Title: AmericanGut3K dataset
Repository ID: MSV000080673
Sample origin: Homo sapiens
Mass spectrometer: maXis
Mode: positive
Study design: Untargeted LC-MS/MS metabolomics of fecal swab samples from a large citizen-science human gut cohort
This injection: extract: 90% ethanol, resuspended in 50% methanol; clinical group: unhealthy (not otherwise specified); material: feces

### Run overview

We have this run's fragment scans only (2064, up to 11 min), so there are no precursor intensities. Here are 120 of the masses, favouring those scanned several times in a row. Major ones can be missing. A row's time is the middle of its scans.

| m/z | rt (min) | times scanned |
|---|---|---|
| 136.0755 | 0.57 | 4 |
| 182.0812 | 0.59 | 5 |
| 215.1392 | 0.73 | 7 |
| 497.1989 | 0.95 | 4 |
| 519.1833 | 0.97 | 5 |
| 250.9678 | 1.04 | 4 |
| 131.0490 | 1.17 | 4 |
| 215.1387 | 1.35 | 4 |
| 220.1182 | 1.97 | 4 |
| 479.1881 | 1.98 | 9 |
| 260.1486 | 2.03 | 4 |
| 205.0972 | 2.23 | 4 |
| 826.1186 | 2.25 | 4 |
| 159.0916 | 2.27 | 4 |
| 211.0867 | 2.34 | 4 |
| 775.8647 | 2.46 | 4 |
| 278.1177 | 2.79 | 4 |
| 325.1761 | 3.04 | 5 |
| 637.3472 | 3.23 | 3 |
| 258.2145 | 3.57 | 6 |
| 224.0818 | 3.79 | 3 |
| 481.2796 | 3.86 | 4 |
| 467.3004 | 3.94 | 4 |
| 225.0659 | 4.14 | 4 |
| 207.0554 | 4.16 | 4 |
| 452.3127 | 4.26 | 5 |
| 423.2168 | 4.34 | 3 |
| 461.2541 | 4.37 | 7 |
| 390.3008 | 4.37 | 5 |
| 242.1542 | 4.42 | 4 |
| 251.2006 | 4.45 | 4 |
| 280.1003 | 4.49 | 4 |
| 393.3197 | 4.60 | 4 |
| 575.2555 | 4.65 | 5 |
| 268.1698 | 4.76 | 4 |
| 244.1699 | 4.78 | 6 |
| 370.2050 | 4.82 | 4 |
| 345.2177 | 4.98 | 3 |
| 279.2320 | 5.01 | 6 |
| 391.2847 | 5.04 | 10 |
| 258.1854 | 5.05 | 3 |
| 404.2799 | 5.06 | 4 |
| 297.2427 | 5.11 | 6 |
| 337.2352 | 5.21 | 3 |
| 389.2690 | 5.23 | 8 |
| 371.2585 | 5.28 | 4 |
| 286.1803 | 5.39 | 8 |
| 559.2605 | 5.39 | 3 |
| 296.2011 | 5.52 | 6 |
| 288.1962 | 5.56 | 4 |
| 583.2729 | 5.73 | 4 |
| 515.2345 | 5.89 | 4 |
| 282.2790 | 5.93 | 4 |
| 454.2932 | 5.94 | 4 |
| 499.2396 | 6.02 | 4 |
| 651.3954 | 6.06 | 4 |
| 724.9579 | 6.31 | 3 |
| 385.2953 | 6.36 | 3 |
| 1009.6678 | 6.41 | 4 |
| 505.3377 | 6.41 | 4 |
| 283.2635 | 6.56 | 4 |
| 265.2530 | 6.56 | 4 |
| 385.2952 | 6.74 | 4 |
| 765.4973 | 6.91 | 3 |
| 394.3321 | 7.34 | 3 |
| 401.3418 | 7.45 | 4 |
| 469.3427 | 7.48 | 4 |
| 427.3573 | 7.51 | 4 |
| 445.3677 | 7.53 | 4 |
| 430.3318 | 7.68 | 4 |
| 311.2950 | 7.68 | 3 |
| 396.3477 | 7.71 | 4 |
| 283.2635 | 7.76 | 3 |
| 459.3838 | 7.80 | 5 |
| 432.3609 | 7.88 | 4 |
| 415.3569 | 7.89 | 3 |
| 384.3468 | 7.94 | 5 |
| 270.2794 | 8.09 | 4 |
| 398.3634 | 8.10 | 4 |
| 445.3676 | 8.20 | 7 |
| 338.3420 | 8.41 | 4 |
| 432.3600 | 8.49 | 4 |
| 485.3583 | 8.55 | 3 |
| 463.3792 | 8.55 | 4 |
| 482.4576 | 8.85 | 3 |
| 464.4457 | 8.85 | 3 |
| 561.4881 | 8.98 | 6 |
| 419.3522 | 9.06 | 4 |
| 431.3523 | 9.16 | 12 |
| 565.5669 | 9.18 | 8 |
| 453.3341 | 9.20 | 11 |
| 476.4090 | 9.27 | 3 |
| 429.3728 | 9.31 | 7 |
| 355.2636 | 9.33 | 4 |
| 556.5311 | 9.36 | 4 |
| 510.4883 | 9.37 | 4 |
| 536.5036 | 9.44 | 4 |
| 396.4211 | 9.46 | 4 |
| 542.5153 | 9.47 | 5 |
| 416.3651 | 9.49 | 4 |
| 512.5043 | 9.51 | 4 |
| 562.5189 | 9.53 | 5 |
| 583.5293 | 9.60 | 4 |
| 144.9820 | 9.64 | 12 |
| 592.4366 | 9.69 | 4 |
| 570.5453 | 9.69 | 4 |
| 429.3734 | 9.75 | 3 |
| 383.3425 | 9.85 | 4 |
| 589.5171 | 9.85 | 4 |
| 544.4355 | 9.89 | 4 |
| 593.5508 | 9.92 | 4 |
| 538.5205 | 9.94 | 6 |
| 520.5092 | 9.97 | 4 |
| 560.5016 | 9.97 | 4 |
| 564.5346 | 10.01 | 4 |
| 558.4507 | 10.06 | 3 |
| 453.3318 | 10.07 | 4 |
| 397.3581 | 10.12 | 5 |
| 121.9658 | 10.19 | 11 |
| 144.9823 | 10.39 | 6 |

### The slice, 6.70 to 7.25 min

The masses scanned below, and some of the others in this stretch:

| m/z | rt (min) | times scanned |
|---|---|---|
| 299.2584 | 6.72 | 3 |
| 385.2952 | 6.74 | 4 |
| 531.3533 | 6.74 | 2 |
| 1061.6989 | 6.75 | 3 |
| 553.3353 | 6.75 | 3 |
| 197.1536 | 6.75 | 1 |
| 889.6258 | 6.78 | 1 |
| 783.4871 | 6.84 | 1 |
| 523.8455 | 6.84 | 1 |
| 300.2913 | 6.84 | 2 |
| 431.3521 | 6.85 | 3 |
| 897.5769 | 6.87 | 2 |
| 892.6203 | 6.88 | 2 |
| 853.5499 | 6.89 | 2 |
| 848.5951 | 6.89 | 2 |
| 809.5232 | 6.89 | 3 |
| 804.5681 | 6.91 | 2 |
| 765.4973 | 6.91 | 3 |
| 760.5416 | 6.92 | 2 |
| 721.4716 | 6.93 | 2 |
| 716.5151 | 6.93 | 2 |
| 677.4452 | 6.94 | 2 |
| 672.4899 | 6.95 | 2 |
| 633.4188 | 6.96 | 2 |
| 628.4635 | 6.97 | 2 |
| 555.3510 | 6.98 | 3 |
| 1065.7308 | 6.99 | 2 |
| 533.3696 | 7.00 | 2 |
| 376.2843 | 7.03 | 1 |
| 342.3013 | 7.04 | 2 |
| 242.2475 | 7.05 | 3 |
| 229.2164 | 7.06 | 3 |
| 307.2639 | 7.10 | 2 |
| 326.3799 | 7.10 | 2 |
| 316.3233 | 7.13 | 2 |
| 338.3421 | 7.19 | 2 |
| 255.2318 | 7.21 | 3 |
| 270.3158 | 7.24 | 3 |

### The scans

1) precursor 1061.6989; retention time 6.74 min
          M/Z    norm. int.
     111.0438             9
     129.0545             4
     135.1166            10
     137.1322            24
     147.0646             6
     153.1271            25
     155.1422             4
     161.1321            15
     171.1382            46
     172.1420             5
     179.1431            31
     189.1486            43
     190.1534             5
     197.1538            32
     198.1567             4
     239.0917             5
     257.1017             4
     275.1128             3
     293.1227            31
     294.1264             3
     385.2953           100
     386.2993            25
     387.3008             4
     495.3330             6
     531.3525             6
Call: C56H101O18+; most likely C28H50O9 as [2M+H]+. No structure assigned. (p = 0.85) Class: Fatty Acyls. Another ion of the same compound would help confirm this.

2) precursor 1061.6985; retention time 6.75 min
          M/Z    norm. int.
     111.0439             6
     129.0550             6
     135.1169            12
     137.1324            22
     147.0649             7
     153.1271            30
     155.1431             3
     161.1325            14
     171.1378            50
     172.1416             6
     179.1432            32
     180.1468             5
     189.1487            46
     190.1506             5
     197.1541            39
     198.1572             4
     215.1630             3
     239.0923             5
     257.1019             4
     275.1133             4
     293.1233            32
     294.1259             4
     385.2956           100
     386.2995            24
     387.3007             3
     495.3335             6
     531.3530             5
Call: Tentatively CCCCC=CCC(CC(=O)OC(CCCCCCCCC)CC(=O)O)OC1OC(C)C(O)C(O)C1O or a related isomer (C28H50O9, [2M+H]+). Another ion of the same compound would help confirm this. (p = 0.50)

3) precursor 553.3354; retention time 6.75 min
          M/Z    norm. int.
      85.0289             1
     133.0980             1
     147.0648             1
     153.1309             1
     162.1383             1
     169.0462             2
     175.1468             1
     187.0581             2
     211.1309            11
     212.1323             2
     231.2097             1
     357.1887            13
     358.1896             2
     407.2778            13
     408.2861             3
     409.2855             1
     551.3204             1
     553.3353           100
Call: Assigned ions: 407.2778 C24H39O5+, 357.1887 C16H30NaO7+, 211.1309 C10H20NaO3+, 187.0581 C6H12NaO5+, 169.0462 C6H10NaO4+, 85.0289 C4H5O2+. C28H50NaO9+; most likely C28H50O9 as [M+Na]+. No structure assigned. (p = 0.99). Class: Fatty Acyls.
Possible structures for C28H50O9 [M+Na]+ (probability): CCCCCCC=CCC(CC(=O)OC(CCCCCCC)CC(=O)O)OC1OC(C)C(O)C(O)C1O, p=12% | CCCCCCCC=CC(CC(=O)O)OC(=O)CC(CCCCCCC)OC1OC(C)C(O)C(O)C1O (in silico), p=11% | none of these, p=77%

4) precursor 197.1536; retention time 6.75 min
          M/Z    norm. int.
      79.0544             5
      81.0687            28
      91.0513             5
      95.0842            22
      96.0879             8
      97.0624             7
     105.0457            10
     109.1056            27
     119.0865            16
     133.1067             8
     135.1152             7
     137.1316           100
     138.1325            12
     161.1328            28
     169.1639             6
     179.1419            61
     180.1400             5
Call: Losses from the precursor: H2O to 179.1419, 2 H2O to 161.1328, C2H4O2 to 137.1316. Composition C12H21O2+; not identified further. A better scan would help confirm this. (p = 0.98)

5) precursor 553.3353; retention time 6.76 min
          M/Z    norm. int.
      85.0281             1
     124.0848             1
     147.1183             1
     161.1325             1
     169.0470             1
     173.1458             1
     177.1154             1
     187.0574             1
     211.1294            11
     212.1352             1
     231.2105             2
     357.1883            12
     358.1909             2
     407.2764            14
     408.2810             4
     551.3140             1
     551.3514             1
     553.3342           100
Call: Assigned ions: 407.2764 C22H40NaO5+, 357.1883 C16H30NaO7+, 231.2105 C17H27+, 211.1294 C10H20NaO3+. C28H50NaO9+; most likely C28H50O9 as [M+Na]+. No structure assigned. (p = 0.98). Class: Fatty Acyls.
Possible structures for C28H50O9 [M+Na]+ (probability): CCCCCCC=CCC(CC(=O)OC(CCCCCCC)CC(=O)O)OC1OC(C)C(O)C(O)C1O, p=12% | CCCCCCCC=CC(CC(=O)O)OC(=O)CC(CCCCCCC)OC1OC(C)C(O)C(O)C1O (in silico), p=11% | none of these, p=77%

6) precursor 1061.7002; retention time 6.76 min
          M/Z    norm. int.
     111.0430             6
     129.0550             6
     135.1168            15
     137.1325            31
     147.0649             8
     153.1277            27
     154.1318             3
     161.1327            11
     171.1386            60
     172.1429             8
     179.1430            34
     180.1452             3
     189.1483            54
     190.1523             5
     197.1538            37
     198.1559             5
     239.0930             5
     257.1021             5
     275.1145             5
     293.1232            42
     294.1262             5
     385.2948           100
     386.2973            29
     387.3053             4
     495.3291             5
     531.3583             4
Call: C56H101O18+; most likely C28H50O9 as [2M+H]+. No structure assigned. Another ion of the same compound would help confirm this. (p = 0.82)

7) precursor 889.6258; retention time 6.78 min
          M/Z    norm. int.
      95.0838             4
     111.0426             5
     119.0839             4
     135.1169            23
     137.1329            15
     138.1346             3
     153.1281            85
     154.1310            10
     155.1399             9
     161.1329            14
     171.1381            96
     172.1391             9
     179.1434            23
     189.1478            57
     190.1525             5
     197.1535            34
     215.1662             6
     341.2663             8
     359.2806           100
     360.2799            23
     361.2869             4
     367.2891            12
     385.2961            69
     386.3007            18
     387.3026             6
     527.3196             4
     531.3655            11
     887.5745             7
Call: By mass alone: 171.1381 C10H19O2+, 161.1329 C12H17+, 135.1169 C10H15+. No formula scored well. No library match.

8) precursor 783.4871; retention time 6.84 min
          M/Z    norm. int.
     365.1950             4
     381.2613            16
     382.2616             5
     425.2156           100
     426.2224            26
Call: Best ion formula, uncertain: C40H72NaO13+. Another ion of the same compound would help confirm this. (p = 0.63)

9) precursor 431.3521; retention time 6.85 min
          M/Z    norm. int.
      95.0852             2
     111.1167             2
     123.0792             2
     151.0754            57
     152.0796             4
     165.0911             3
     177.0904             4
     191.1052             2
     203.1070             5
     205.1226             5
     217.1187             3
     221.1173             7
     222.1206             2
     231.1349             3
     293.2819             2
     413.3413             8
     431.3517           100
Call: Fragment formulas: 413.3413 C28H45O2+, 221.1173 C13H17O3+, 205.1226 C13H17O2+, 151.0754 C9H11O2+. Composition C28H47O3+; not identified further. (p = 1.00) Class: Prenol lipids.

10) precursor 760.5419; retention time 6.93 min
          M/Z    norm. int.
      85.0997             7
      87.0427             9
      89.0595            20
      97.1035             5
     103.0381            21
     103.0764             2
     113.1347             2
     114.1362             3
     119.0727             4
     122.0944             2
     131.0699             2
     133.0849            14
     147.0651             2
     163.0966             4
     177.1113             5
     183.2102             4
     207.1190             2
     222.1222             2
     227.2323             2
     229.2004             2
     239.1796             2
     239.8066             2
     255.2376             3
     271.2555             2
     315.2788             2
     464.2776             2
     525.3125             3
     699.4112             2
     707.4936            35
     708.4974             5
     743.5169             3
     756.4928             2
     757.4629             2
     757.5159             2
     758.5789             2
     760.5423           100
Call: Fragments: 707.4936 C37H71O12+, 103.0381 C4H7O3+, 89.0595 C4H9O2+. C37H78NO14+; most likely C37H74O14 as [M+NH4]+. No structure assigned. (p = 0.93). Class: Carboxylic acids and derivatives.
Possible structures for C37H74O14 [M+NH4]+ (probability): CCCCCCCCCCCCCOCCOCCOCCOCCOCCOCCOCCOCCOCCOCCOCCOCC(=O)O, p=49% | none of these, p=51%

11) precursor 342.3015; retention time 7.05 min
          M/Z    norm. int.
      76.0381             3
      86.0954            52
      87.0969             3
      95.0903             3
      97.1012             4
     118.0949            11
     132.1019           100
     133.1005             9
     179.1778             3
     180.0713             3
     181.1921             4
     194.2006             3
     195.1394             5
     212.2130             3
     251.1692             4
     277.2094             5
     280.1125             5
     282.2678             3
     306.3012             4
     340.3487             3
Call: Composition C20H40NO3+; not identified further. A better scan would help confirm this. (p = 0.96)

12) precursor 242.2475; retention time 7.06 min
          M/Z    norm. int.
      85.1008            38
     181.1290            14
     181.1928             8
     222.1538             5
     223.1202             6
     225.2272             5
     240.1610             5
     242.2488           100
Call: Composition C15H32NO+; not identified further. A better scan would help confirm this.

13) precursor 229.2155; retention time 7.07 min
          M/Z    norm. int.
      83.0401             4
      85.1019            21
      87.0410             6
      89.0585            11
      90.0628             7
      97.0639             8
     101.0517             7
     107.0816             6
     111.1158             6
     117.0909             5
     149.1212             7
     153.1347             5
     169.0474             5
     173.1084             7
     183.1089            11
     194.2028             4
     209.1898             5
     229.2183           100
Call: By mass alone: 117.0909 C6H13O2+. No formula scored well. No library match.

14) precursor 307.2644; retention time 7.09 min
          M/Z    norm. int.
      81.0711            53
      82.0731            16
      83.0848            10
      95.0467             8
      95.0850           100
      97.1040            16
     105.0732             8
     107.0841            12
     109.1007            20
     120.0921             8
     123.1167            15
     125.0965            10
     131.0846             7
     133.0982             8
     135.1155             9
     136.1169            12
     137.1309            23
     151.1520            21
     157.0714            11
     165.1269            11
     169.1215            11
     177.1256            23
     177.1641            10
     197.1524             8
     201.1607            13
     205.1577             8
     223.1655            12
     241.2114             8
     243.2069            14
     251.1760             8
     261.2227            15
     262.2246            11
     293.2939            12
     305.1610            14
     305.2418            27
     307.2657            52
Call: Losses from the precursor: C2H6O to 261.2227. By mass alone: 165.1269 C11H17O+, 125.0965 C8H13O+, 123.1167 C9H15+, 109.1007 C8H13+, 95.0850 C7H11+. No formula scored well. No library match.

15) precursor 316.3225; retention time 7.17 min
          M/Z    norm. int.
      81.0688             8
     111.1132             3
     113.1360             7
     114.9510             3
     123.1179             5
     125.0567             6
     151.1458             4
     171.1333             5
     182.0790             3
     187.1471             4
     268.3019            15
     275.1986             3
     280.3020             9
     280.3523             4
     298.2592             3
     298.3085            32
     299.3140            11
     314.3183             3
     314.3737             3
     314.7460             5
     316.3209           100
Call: Losses from the precursor: 2 H2O to 280.3020. Best ion formula, uncertain: C19H42NO2+. A better scan would help confirm this.

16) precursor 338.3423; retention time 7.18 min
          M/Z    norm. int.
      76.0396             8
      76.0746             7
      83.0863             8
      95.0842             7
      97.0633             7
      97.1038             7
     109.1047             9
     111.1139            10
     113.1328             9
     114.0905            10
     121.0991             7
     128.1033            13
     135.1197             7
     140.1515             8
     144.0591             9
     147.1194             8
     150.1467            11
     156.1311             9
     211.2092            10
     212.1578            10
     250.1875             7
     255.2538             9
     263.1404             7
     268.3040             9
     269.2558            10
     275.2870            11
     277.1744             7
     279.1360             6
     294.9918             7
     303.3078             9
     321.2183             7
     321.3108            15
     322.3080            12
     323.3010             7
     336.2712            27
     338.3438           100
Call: By mass alone: 113.1328 C8H17+, 76.0396 C2H6NO2+. No formula scored well. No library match.

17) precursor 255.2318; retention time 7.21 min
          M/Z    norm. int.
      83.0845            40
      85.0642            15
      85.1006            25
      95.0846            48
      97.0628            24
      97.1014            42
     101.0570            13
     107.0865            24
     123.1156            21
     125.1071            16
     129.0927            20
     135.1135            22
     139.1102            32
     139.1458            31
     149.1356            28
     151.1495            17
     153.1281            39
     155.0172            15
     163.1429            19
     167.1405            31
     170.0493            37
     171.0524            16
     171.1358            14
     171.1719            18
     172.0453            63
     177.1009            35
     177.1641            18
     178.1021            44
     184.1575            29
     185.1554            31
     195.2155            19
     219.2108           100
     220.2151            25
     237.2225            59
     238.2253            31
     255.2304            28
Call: Losses from the precursor: 2 H2O to 219.2108. Fragments: 219.2108 C16H27+, 97.1014 C7H13+, 95.0846 C7H11+. Composition C16H31O2+; not identified further.

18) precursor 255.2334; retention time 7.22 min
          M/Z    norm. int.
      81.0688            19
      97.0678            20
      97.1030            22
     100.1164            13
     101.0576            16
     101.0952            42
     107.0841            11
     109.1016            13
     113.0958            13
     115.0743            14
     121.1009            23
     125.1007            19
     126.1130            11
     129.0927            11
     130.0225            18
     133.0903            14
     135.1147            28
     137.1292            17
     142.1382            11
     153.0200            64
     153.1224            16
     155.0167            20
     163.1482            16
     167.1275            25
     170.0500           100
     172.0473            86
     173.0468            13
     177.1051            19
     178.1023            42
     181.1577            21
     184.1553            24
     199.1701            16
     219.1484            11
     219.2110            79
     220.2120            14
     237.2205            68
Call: Losses from the precursor: 2 H2O to 219.2110, C4H8 to 199.1701. By mass alone: 113.0958 C7H13O+, 109.1016 C8H13+. No formula scored well. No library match.

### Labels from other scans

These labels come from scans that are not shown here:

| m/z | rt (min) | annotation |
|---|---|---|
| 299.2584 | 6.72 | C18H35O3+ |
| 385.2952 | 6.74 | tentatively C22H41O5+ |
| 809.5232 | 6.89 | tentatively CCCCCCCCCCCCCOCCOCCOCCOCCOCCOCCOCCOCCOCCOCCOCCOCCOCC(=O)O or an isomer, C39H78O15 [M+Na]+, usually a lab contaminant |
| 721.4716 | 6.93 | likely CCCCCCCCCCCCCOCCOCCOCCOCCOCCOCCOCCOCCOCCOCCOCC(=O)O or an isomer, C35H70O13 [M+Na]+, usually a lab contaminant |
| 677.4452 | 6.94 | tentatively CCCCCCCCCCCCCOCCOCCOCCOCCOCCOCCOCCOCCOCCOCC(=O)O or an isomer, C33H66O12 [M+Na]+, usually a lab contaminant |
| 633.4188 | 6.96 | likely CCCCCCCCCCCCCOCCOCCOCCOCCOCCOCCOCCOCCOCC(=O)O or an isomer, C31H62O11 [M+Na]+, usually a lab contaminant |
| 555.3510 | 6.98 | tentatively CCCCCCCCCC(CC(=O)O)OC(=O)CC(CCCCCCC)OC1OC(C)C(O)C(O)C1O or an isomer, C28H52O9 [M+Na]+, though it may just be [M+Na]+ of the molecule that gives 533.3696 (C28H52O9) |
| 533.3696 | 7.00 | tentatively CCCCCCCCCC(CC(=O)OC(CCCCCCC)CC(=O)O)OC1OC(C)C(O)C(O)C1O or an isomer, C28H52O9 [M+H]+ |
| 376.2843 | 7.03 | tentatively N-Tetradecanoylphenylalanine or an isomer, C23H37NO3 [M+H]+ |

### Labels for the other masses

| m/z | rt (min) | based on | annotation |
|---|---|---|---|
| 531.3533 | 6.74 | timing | probably [M+H]+ of the molecule that gives 1061.6989 (C28H50O9) |
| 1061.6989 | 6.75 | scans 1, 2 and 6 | tentatively CCCCC=CCC(CC(=O)OC(CCCCCCCCC)CC(=O)O)OC1OC(C)C(O)C(O)C1O or an isomer, C28H50O9 [2M+H]+ |
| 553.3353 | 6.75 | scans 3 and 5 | probably C28H50O9 [M+Na]+ |
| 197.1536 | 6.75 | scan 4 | probably C12H21O2+ |
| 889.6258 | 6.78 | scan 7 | unknown |
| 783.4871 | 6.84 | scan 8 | tentatively C40H72NaO13+ |
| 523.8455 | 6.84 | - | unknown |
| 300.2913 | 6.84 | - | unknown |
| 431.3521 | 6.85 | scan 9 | C28H47O3+ |
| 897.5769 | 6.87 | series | likely a PEG-type polymer or detergent, one of a series with steps of C2H4O |
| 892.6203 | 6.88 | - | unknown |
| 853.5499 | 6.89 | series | likely a PEG-type polymer or detergent, one of a series with steps of C2H4O |
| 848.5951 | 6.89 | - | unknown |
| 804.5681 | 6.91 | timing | probably [M+NH4]+ of the molecule that gives 809.5232 (C39H78O15), usually a lab contaminant |
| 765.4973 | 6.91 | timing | probably [M+Na]+ of the molecule that gives 760.5416 (C37H74O14) |
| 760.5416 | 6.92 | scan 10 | probably C37H74O14 [M+NH4]+ |
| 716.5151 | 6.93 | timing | probably [M+NH4]+ of the molecule that gives 721.4716 (C35H70O13), usually a lab contaminant |
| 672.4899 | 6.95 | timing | probably [M+NH4]+ of the molecule that gives 677.4452 (C33H66O12), usually a lab contaminant |
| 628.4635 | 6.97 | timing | probably [M+NH4]+ of the molecule that gives 633.4188 (C31H62O11), usually a lab contaminant |
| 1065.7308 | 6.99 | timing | probably [2M+H]+ of the molecule that gives 533.3696 (C28H52O9) |
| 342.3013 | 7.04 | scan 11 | probably C20H40NO3+ |
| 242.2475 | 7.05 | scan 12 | probably C15H32NO+ |
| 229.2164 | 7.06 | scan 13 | unknown |
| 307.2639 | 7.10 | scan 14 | unknown |
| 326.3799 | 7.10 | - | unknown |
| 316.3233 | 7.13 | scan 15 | tentatively C19H42NO2+ |
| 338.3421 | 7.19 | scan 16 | unknown |
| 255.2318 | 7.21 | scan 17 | probably C16H31O2+ |
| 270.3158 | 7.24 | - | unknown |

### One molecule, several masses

- At 6.75 min, 2 masses probably come from one molecule, tentatively CCCCC=CCC(CC(=O)OC(CCCCCCCCC)CC(=O)O)OC1OC(C)C(O)C(O)C1O or an isomer (C28H50O9): 1061.6989 [2M+H]+ and 531.3533 [M+H]+.
- At 6.89 min, 2 masses probably come from one molecule, tentatively CCCCCCCCCCCCCOCCOCCOCCOCCOCCOCCOCCOCCOCCOCCOCCOCCOCC(=O)O or an isomer (C39H78O15), usually a lab contaminant: 809.5232 [M+Na]+ and 804.5681 [M+NH4]+.
- At 6.92 min, 2 masses probably come from one molecule, C37H74O14: 760.5416 [M+NH4]+ and 765.4973 [M+Na]+.
- At 6.93 min, 2 masses probably come from one molecule, likely CCCCCCCCCCCCCOCCOCCOCCOCCOCCOCCOCCOCCOCCOCCOCC(=O)O or an isomer (C35H70O13), usually a lab contaminant: 721.4716 [M+Na]+ and 716.5151 [M+NH4]+.
- At 6.94 min, 2 masses probably come from one molecule, tentatively CCCCCCCCCCCCCOCCOCCOCCOCCOCCOCCOCCOCCOCCOCC(=O)O or an isomer (C33H66O12), usually a lab contaminant: 677.4452 [M+Na]+ and 672.4899 [M+NH4]+.
- At 6.96 min, 2 masses probably come from one molecule, likely CCCCCCCCCCCCCOCCOCCOCCOCCOCCOCCOCCOCCOCC(=O)O or an isomer (C31H62O11), usually a lab contaminant: 633.4188 [M+Na]+ and 628.4635 [M+NH4]+.
- At 7.00 min, 2 masses probably come from one molecule, tentatively CCCCCCCCCC(CC(=O)OC(CCCCCCC)CC(=O)O)OC1OC(C)C(O)C(O)C1O or an isomer (C28H52O9): 533.3696 [M+H]+ and 1065.7308 [2M+H]+.